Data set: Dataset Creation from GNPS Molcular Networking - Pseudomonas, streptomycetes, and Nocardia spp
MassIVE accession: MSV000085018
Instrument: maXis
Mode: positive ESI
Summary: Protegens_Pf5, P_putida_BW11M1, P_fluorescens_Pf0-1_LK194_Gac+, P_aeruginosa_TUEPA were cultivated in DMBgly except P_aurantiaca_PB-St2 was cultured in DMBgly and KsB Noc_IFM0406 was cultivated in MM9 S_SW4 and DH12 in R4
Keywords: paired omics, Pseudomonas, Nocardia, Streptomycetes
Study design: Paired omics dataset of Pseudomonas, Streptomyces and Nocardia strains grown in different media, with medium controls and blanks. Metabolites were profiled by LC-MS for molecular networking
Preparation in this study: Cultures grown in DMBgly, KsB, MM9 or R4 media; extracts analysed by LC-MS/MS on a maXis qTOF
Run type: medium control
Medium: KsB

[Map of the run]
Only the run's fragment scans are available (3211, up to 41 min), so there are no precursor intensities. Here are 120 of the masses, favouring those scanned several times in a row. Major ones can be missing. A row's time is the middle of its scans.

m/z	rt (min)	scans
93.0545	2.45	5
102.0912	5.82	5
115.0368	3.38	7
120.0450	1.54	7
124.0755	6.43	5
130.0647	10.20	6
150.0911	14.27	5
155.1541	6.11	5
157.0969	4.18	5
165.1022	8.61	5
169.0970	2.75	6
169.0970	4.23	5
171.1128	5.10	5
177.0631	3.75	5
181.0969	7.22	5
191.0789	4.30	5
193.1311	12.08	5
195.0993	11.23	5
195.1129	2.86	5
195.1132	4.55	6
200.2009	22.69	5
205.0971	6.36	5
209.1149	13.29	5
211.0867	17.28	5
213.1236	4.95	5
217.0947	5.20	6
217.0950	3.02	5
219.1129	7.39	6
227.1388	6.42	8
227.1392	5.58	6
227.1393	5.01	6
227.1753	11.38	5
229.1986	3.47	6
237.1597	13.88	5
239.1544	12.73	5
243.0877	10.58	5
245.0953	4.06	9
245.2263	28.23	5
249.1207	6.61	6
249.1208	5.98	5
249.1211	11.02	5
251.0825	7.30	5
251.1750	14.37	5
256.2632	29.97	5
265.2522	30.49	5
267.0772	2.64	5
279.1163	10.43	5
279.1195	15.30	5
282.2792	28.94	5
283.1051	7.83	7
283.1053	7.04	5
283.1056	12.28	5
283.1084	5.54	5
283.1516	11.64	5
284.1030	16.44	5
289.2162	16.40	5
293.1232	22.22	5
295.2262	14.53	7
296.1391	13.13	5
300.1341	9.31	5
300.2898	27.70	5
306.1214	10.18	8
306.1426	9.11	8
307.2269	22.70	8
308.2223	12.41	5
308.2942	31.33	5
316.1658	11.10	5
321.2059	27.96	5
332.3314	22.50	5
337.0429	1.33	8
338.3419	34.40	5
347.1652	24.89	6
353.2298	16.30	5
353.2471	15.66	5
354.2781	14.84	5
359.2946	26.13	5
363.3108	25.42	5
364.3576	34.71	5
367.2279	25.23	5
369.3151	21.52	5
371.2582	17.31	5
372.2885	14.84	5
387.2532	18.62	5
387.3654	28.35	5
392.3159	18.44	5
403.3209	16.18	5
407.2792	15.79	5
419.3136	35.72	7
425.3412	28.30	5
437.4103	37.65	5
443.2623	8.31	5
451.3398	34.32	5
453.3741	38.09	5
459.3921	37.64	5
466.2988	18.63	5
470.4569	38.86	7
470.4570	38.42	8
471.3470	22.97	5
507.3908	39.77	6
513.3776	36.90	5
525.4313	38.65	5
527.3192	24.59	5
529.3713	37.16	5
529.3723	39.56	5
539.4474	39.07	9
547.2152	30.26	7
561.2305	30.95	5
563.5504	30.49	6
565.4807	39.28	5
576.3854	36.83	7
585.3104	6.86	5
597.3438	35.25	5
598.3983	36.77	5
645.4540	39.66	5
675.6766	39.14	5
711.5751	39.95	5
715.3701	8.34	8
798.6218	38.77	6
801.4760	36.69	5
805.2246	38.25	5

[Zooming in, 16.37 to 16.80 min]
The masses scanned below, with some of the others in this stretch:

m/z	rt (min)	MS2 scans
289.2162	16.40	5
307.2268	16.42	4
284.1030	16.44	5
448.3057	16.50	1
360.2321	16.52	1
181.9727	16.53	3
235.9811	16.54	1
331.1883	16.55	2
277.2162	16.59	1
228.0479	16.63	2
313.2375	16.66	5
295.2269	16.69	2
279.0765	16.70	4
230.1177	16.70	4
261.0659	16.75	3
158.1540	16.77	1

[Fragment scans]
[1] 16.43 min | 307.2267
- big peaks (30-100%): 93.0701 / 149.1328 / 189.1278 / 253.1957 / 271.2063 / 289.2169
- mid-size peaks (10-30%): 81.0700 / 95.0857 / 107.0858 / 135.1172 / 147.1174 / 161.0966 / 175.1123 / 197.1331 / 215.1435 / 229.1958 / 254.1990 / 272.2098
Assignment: Ion C19H31O3+, likely [M+H]+ of C19H30O3; structure open.
Peak formulas, by exact mass: 81.0700: C6H9+ | 93.0701: C7H9+ | 95.0857: C7H11+ | 107.0858: C8H11+ | 135.1172: C10H15+ | 147.1174: C11H15+ | 149.1328: C11H17+ | 161.0966: C11H13O+ | 175.1123: C12H15O+ | 189.1278: C13H17O+ | 229.1958: C17H25+ (C2H6O3 lost) | 253.1957: C19H25+ (3 H2O lost) | 271.2063: C19H27O+ (2 H2O lost) | 289.2169: C19H29O2+ (H2O lost)

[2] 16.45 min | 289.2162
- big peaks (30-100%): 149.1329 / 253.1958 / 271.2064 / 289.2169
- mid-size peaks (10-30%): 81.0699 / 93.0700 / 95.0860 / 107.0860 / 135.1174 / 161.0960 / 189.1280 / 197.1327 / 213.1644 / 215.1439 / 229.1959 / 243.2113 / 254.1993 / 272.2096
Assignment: Appears at about the same time as scan 1, and the two masses fit one molecule, C19H30O3, as [M+H]+ there and [M+H-H2O]+ here. The ion is then C19H29O2+.
Peak formulas, by exact mass: 81.0699: C6H9+ | 93.0700: C7H9+ | 95.0860: C7H11+ | 107.0860: C8H11+ | 135.1174: C10H15+ | 149.1329: C11H17+ | 161.0960: C11H13O+ | 189.1280: C13H17O+ | 213.1644: C16H21+ (C3H8O2 lost) | 215.1439: C15H19O+ (C4H10O lost) | 229.1959: C17H25+ (C2H4O2 lost) | 243.2113: C18H27+ (CH2O2 lost) | 253.1958: C19H25+ (2 H2O lost) | 271.2064: C19H27O+ (H2O lost) | 289.2169: C19H29O2+ (precursor)

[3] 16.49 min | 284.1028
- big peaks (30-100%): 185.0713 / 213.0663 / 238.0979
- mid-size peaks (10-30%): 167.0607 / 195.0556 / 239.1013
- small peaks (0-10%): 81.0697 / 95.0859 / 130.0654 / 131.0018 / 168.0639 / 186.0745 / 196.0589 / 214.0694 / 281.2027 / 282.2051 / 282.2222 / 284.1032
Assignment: Ion C15H14N3O3+, likely [M+H]+ of C15H13N3O3; structure open.
Peak formulas, by exact mass: 167.0607: C11H7N2+ | 185.0713: C11H9N2O+ (C4H5NO2 lost) | 195.0556: C12H7N2O+ (C3H7NO2 lost) | 213.0663: C12H9N2O2+ (C3H5NO lost) | 238.0979: C14H12N3O+ (CH2O2 lost) | 284.1032: C15H14N3O3+ (precursor)
Structure candidates for C15H13N3O3 [M+H]+, most likely first: 2-(9H-pyrido[3,4-b]indole-3-carbonylamino)propanoic acid, CC(NC(=O)c1cc2c(cn1)[nH]c1ccccc12)C(=O)O (29%) | CC(NC(=O)c1nccc2c1[nH]c1ccccc12)C(=O)O (in silico) (15%) | something else (56%)

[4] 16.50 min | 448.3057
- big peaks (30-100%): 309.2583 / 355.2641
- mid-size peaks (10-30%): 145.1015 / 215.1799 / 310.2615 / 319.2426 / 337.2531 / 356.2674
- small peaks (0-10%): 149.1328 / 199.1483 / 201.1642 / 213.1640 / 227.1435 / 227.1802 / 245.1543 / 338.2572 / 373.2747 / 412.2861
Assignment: Ion formula C26H42NO5+; adduct and structure open. Likely class: Steroids and steroid derivatives.
Peak formulas, by exact mass: 145.1015: C11H13+ | 149.1328: C11H17+ | 199.1483: C15H19+ | 201.1642: C15H21+ | 213.1640: C16H21+ | 215.1799: C16H23+ | 227.1435: C16H19O+ | 227.1802: C17H23+ | 245.1543: C16H21O2+ | 309.2583: C23H33+ | 319.2426: C24H31+ | 337.2531: C24H33O+ | 355.2641: C24H35O2+ (C2H7NO3 lost) | 373.2747: C24H37O3+ (C2H5NO2 lost) | 412.2861: C26H38NO3+ (2 H2O lost)

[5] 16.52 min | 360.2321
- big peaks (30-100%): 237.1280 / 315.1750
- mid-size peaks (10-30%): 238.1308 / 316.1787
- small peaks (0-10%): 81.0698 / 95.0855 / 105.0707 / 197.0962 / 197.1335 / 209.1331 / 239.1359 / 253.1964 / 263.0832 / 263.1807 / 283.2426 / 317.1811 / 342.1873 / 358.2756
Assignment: Level 4: C25H30NO+.
Peak formulas, by exact mass: 209.1331: C16H17+ | 237.1280: C17H17O+ | 315.1750: C23H23O+ (C2H7N lost)

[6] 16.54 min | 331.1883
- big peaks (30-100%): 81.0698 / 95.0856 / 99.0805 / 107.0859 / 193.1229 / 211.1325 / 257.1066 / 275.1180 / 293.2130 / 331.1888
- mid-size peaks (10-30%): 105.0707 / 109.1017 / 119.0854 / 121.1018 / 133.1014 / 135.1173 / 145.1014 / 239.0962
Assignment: Tentative composition C18H28NaO4+.
Peak formulas, by exact mass: 81.0698: C6H9+ | 95.0856: C7H11+ | 99.0805: C6H11O+ | 105.0707: C8H9+ | 107.0859: C8H11+ | 109.1017: C8H13+ | 119.0854: C9H11+ | 121.1018: C9H13+ | 133.1014: C10H13+ | 135.1173: C10H15+ | 145.1014: C11H13+ | 193.1229: C12H17O2+ | 211.1325: C12H19O3+ | 331.1888: C18H28NaO4+ (precursor)

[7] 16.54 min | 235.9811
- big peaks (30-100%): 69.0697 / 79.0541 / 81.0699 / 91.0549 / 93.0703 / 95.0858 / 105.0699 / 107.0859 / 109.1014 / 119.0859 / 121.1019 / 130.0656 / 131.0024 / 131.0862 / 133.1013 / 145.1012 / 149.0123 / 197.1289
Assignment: No formula scored well. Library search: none.

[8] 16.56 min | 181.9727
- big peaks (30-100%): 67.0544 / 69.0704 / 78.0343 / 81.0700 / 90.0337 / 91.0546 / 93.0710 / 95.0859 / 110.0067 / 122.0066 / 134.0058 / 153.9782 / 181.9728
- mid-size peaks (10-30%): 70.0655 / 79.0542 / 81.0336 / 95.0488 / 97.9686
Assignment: Tentative composition C7H4NOS2+. Much of the strong signal is not assigned to this ion.

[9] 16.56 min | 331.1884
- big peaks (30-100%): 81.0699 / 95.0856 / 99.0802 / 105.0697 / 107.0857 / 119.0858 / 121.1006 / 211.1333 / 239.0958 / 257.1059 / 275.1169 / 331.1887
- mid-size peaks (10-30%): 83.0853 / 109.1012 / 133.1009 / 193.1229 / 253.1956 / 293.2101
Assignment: Small ions: 133.1009 C10H13+, 119.0858 C9H11+, 109.1012 C8H13+, 107.0857 C8H11+, 105.0697 C8H9+, 95.0856 C7H11+, 83.0853 C6H11+, 81.0699 C6H9+. No formula scored well. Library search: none.

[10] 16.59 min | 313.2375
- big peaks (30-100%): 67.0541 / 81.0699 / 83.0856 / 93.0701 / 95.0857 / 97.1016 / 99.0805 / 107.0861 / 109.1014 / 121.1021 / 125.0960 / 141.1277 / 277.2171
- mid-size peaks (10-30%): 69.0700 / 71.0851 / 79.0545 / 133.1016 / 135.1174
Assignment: Level 3: related to FA 18:2;O, with +O (+15.9949 Da). Formula C18H32O4, [M+H]+. Suggests an extra oxygen (hydroxylated or oxidized form). The scaffold is a hypothesis.
Peak formulas, by exact mass: 67.0541: C5H7+ | 69.0700: C5H9+ | 71.0851: C5H11+ | 79.0545: C6H7+ | 81.0699: C6H9+ | 83.0856: C6H11+ | 93.0701: C7H9+ | 95.0857: C7H11+ | 97.1016: C7H13+ | 99.0805: C6H11O+ | 107.0861: C8H11+ | 109.1014: C8H13+ | 121.1021: C9H13+ | 125.0960: C8H13O+ | 133.1016: C10H13+ | 135.1174: C10H15+ | 277.2171: C18H29O2+ (2 H2O lost)

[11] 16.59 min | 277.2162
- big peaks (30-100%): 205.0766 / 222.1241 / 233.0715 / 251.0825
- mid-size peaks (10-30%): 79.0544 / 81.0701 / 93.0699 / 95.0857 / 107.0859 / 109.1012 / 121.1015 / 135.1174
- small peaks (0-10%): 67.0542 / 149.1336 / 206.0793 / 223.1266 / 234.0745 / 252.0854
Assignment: Ion formula C18H29O2+; adduct and structure open. Much of the strong signal is not assigned to this ion.

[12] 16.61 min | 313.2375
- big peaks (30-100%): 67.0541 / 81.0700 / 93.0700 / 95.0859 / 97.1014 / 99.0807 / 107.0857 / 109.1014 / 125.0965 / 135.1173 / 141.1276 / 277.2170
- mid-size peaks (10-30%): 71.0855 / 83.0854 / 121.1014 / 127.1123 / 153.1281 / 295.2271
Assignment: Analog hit: FA 18:2;O | [M+H]+ | delta +15.9949 | +O. Ion C18H33O4+, neutral C18H32O4. The formula is firmer than the structure.
Peak formulas, by exact mass: 67.0541: C5H7+ | 71.0855: C5H11+ | 81.0700: C6H9+ | 83.0854: C6H11+ | 93.0700: C7H9+ | 95.0859: C7H11+ | 97.1014: C7H13+ | 99.0807: C6H11O+ | 107.0857: C8H11+ | 109.1014: C8H13+ | 121.1014: C9H13+ | 125.0965: C8H13O+ | 127.1123: C8H15O+ | 135.1173: C10H15+ | 153.1281: C10H17O+ | 277.2170: C18H29O2+ (2 H2O lost) | 295.2271: C18H31O3+ (H2O lost)

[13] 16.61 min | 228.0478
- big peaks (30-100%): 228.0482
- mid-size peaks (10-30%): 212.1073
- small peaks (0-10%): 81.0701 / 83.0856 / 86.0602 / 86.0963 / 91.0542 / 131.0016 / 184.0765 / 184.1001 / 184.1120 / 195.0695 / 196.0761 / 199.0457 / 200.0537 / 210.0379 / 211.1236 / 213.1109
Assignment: Losses from the precursor: H2O to 210.0379, CO to 200.0537. Small ions: 86.0602 C4H8NO+. No formula scored well. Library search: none.

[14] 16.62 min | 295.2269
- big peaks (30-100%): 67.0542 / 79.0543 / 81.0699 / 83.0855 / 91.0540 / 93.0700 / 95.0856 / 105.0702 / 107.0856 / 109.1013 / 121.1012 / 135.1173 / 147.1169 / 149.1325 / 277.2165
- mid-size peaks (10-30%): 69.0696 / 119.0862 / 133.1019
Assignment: Appears at about the same time as scan 10, and together they fit one molecule, C18H32O4, as [M+H]+ there and [M+H-H2O]+ here. The ion is then C18H31O3+.
Peak formulas, by exact mass: 67.0542: C5H7+ | 69.0696: C5H9+ | 79.0543: C6H7+ | 81.0699: C6H9+ | 83.0855: C6H11+ | 91.0540: C7H7+ | 93.0700: C7H9+ | 95.0856: C7H11+ | 105.0702: C8H9+ | 107.0856: C8H11+ | 109.1013: C8H13+ | 119.0862: C9H11+ | 121.1012: C9H13+ | 133.1019: C10H13+ | 135.1173: C10H15+ | 147.1169: C11H15+ | 149.1325: C11H17+ | 277.2165: C18H29O2+ (H2O lost)

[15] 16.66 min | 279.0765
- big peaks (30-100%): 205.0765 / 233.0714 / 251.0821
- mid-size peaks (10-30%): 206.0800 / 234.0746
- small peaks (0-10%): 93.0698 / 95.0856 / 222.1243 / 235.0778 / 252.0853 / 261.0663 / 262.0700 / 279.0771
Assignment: Ion C16H11N2O3+, likely [M+H]+ of C16H10N2O3; structure open.
Peak formulas, by exact mass: 205.0765: C14H9N2+ (C2H2O3 lost) | 233.0714: C15H9N2O+ (CH2O2 lost) | 251.0821: C15H11N2O2+ (CO lost) | 261.0663: C16H9N2O2+ (H2O lost) | 279.0771: C16H11N2O3+ (precursor)
Structure candidates for C16H10N2O3 [M+H]+, most likely first: 1-(furan-3-yl)-9H-pyrido[3,4-b]indole-3-carboxylic acid, O=C(O)c1cc2c([nH]c3ccccc32)c(-c2ccoc2)n1 (17%) | Dehydroxymethylflazine, O=C(O)c1cc2c([nH]c3ccccc32)c(-c2ccco2)n1 (15%) | something else (68%)

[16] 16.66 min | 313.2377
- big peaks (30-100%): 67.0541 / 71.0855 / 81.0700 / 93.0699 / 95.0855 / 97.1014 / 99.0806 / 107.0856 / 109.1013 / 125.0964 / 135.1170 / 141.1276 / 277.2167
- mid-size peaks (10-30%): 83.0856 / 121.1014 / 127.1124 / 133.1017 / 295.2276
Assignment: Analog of FA 18:2;O; mass difference +15.9949, +O. So [M+H]+ of C18H32O4. The formula is firmer than the structure.
Peak formulas, by exact mass: 67.0541: C5H7+ | 71.0855: C5H11+ | 81.0700: C6H9+ | 83.0856: C6H11+ | 93.0699: C7H9+ | 95.0855: C7H11+ | 97.1014: C7H13+ | 99.0806: C6H11O+ | 107.0856: C8H11+ | 109.1013: C8H13+ | 121.1014: C9H13+ | 125.0964: C8H13O+ | 127.1124: C8H15O+ | 133.1017: C10H13+ | 135.1170: C10H15+ | 277.2167: C18H29O2+ (2 H2O lost) | 295.2276: C18H31O3+ (H2O lost)

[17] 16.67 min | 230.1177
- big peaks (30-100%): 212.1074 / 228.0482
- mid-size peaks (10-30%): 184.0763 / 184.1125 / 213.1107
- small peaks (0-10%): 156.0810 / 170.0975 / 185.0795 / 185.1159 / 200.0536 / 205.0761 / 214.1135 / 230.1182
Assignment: Ion formula C14H16NO2+; adduct and structure open.
Peak formulas, by exact mass: 184.0763: C12H10NO+ (C2H6O lost) | 184.1125: C13H14N+ (CH2O2 lost) | 212.1074: C14H14NO+ (H2O lost) | 230.1182: C14H16NO2+ (precursor)

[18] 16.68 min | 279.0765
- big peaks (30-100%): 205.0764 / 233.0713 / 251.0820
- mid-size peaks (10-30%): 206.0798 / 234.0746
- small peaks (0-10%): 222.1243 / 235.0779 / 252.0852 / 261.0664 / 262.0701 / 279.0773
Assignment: Ion C16H11N2O3+, likely [M+H]+ of C16H10N2O3; structure open.
Peak formulas, by exact mass: 205.0764: C14H9N2+ (C2H2O3 lost) | 233.0713: C15H9N2O+ (CH2O2 lost) | 251.0820: C15H11N2O2+ (CO lost) | 261.0664: C16H9N2O2+ (H2O lost) | 279.0773: C16H11N2O3+ (precursor)
Structure candidates for C16H10N2O3 [M+H]+, most likely first: 1-(furan-3-yl)-9H-pyrido[3,4-b]indole-3-carboxylic acid, O=C(O)c1cc2c([nH]c3ccccc32)c(-c2ccoc2)n1 (17%) | Dehydroxymethylflazine, O=C(O)c1cc2c([nH]c3ccccc32)c(-c2ccco2)n1 (15%) | something else (68%)

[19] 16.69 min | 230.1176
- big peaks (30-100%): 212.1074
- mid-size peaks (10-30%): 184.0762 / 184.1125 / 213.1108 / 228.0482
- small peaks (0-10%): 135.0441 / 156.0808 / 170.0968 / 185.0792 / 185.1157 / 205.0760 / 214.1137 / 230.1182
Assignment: Ion formula C14H16NO2+; adduct and structure open.
Peak formulas, by exact mass: 184.0762: C12H10NO+ (C2H6O lost) | 184.1125: C13H14N+ (CH2O2 lost) | 212.1074: C14H14NO+ (H2O lost) | 230.1182: C14H16NO2+ (precursor)

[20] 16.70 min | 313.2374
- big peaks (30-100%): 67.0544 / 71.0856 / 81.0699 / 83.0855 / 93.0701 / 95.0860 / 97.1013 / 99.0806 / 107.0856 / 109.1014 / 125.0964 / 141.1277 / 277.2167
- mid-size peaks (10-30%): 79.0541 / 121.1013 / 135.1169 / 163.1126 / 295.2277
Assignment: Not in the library, but it fragments like FA 18:2;O offset by +15.9949 = +O. Formula C18H32O4, [M+H]+. Suggests an extra oxygen (hydroxylated or oxidized form). The scaffold is a hypothesis.
Peak formulas, by exact mass: 67.0544: C5H7+ | 71.0856: C5H11+ | 79.0541: C6H7+ | 81.0699: C6H9+ | 83.0855: C6H11+ | 93.0701: C7H9+ | 95.0860: C7H11+ | 97.1013: C7H13+ | 99.0806: C6H11O+ | 107.0856: C8H11+ | 109.1014: C8H13+ | 121.1013: C9H13+ | 125.0964: C8H13O+ | 135.1169: C10H15+ | 163.1126: C11H15O+ | 277.2167: C18H29O2+ (2 H2O lost) | 295.2277: C18H31O3+ (H2O lost)

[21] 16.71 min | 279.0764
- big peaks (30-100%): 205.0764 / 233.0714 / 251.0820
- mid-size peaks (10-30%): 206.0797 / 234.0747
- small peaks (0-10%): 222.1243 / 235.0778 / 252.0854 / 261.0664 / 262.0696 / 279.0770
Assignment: Ion C16H11N2O3+, likely [M+H]+ of C16H10N2O3; structure open.
Peak formulas, by exact mass: 205.0764: C14H9N2+ (C2H2O3 lost) | 233.0714: C15H9N2O+ (CH2O2 lost) | 251.0820: C15H11N2O2+ (CO lost) | 261.0664: C16H9N2O2+ (H2O lost) | 279.0770: C16H11N2O3+ (precursor)
Structure candidates for C16H10N2O3 [M+H]+, most likely first: 1-(furan-3-yl)-9H-pyrido[3,4-b]indole-3-carboxylic acid, O=C(O)c1cc2c([nH]c3ccccc32)c(-c2ccoc2)n1 (17%) | Dehydroxymethylflazine, O=C(O)c1cc2c([nH]c3ccccc32)c(-c2ccco2)n1 (15%) | something else (68%)

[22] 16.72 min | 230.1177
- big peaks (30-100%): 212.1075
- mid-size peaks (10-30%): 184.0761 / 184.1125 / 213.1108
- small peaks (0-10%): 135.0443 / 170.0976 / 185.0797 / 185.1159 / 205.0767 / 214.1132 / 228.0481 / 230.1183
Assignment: Ion formula C14H16NO2+; adduct and structure open.
Peak formulas, by exact mass: 184.0761: C12H10NO+ (C2H6O lost) | 184.1125: C13H14N+ (CH2O2 lost) | 212.1075: C14H14NO+ (H2O lost) | 230.1183: C14H16NO2+ (precursor)

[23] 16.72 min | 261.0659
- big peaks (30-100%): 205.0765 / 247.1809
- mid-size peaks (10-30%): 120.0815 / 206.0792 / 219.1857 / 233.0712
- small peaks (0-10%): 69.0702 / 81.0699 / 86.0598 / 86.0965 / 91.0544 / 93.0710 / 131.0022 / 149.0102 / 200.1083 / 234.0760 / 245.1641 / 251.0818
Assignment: Appears at about the same time as scan 15, and the two masses fit one molecule, C16H10N2O3, as [M+H]+ there and [M+H-H2O]+ here. So this ion is probably C16H9N2O2+.
Peak formulas, by exact mass: 205.0765: C14H9N2+ (C2O2 lost) | 233.0712: C15H9N2O+ (CO lost)

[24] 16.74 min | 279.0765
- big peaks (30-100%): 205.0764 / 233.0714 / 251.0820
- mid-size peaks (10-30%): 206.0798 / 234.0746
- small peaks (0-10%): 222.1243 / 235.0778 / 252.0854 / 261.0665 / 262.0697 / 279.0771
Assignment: Ion C16H11N2O3+, likely [M+H]+ of C16H10N2O3; structure open.
Peak formulas, by exact mass: 205.0764: C14H9N2+ (C2H2O3 lost) | 233.0714: C15H9N2O+ (CH2O2 lost) | 251.0820: C15H11N2O2+ (CO lost) | 261.0665: C16H9N2O2+ (H2O lost) | 279.0771: C16H11N2O3+ (precursor)
Structure candidates for C16H10N2O3 [M+H]+, most likely first: 1-(furan-3-yl)-9H-pyrido[3,4-b]indole-3-carboxylic acid, O=C(O)c1cc2c([nH]c3ccccc32)c(-c2ccoc2)n1 (17%) | Dehydroxymethylflazine, O=C(O)c1cc2c([nH]c3ccccc32)c(-c2ccco2)n1 (15%) | something else (68%)

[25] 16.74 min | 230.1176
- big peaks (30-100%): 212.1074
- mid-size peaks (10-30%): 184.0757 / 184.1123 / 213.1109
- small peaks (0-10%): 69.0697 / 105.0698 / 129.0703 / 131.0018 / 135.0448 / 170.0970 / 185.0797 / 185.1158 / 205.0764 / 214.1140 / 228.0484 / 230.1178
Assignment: Ion formula C14H16NO2+; adduct and structure open.
Peak formulas, by exact mass: 184.0757: C12H10NO+ (C2H6O lost) | 184.1123: C13H14N+ (CH2O2 lost) | 212.1074: C14H14NO+ (H2O lost) | 230.1178: C14H16NO2+ (precursor)

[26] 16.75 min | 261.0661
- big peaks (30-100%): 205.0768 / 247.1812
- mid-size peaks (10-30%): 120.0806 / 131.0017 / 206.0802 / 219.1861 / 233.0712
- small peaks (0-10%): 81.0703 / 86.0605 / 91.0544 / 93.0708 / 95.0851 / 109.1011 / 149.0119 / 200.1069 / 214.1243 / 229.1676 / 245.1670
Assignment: Appears at about the same time as scan 15, and the two masses fit one molecule, C16H10N2O3, as [M+H]+ there and [M+H-H2O]+ here. So this ion is probably C16H9N2O2+.

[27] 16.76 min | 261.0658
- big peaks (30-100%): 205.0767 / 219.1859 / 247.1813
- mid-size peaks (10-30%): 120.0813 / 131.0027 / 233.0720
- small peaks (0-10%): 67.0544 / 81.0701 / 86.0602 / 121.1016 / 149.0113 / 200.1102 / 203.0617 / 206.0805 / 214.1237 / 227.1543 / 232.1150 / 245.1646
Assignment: Appears at about the same time as scan 15, and the two masses fit one molecule, C16H10N2O3, as [M+H]+ there and [M+H-H2O]+ here. The ion is then C16H9N2O2+.

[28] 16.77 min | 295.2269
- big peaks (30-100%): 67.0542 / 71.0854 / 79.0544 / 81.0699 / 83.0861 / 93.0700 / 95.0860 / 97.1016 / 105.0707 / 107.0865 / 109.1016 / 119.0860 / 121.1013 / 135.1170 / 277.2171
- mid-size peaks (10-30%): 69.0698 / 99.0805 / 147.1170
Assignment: Appears at about the same time as scan 10, and together they fit one molecule, C18H32O4, as [M+H]+ there and [M+H-H2O]+ here. The ion is then C18H31O3+.
Peak formulas, by exact mass: 67.0542: C5H7+ | 69.0698: C5H9+ | 71.0854: C5H11+ | 79.0544: C6H7+ | 81.0699: C6H9+ | 83.0861: C6H11+ | 93.0700: C7H9+ | 95.0860: C7H11+ | 97.1016: C7H13+ | 99.0805: C6H11O+ | 105.0707: C8H9+ | 107.0865: C8H11+ | 109.1016: C8H13+ | 119.0860: C9H11+ | 121.1013: C9H13+ | 135.1170: C10H15+ | 147.1170: C11H15+ | 277.2171: C18H29O2+ (H2O lost)

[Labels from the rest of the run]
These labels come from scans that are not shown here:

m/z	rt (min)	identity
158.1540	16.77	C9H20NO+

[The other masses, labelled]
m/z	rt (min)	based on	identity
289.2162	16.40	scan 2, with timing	probably [M+H-H2O]+ of the molecule that gives 307.2268 (C19H30O3)
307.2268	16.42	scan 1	probably C19H30O3 [M+H]+
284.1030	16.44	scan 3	probably C15H13N3O3 [M+H]+
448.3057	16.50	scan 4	C26H42NO5+
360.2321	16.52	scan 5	C25H30NO+
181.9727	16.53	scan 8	tentatively C7H4NOS2+ (the spectrum may be mixed)
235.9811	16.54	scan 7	unassigned
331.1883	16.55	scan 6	tentatively C18H28NaO4+
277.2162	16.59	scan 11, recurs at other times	probably C18H29O2+ (the spectrum may be mixed) (perhaps background, or a peak's tail)
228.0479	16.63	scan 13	unassigned
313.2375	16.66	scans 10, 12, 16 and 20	probably C18H32O4 [M+H]+
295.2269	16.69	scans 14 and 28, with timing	probably [M+H-H2O]+ of the molecule that gives 313.2375 (C18H32O4)
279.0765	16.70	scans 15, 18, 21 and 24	probably C16H10N2O3 [M+H]+
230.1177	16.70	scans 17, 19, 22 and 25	C14H16NO2+
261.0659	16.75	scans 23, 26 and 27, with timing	probably [M+H-H2O]+ of the molecule that gives 279.0765 (C16H10N2O3)

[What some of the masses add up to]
- At 16.42 min, 2 masses probably come from one molecule, C19H30O3: 307.2268 [M+H]+ and 289.2162 [M+H-H2O]+.
- At 16.66 min, 2 masses probably come from one molecule, C18H32O4: 313.2375 [M+H]+ and 295.2269 [M+H-H2O]+.
- At 16.70 min, 2 masses probably come from one molecule, C16H10N2O3: 279.0765 [M+H]+ and 261.0659 [M+H-H2O]+.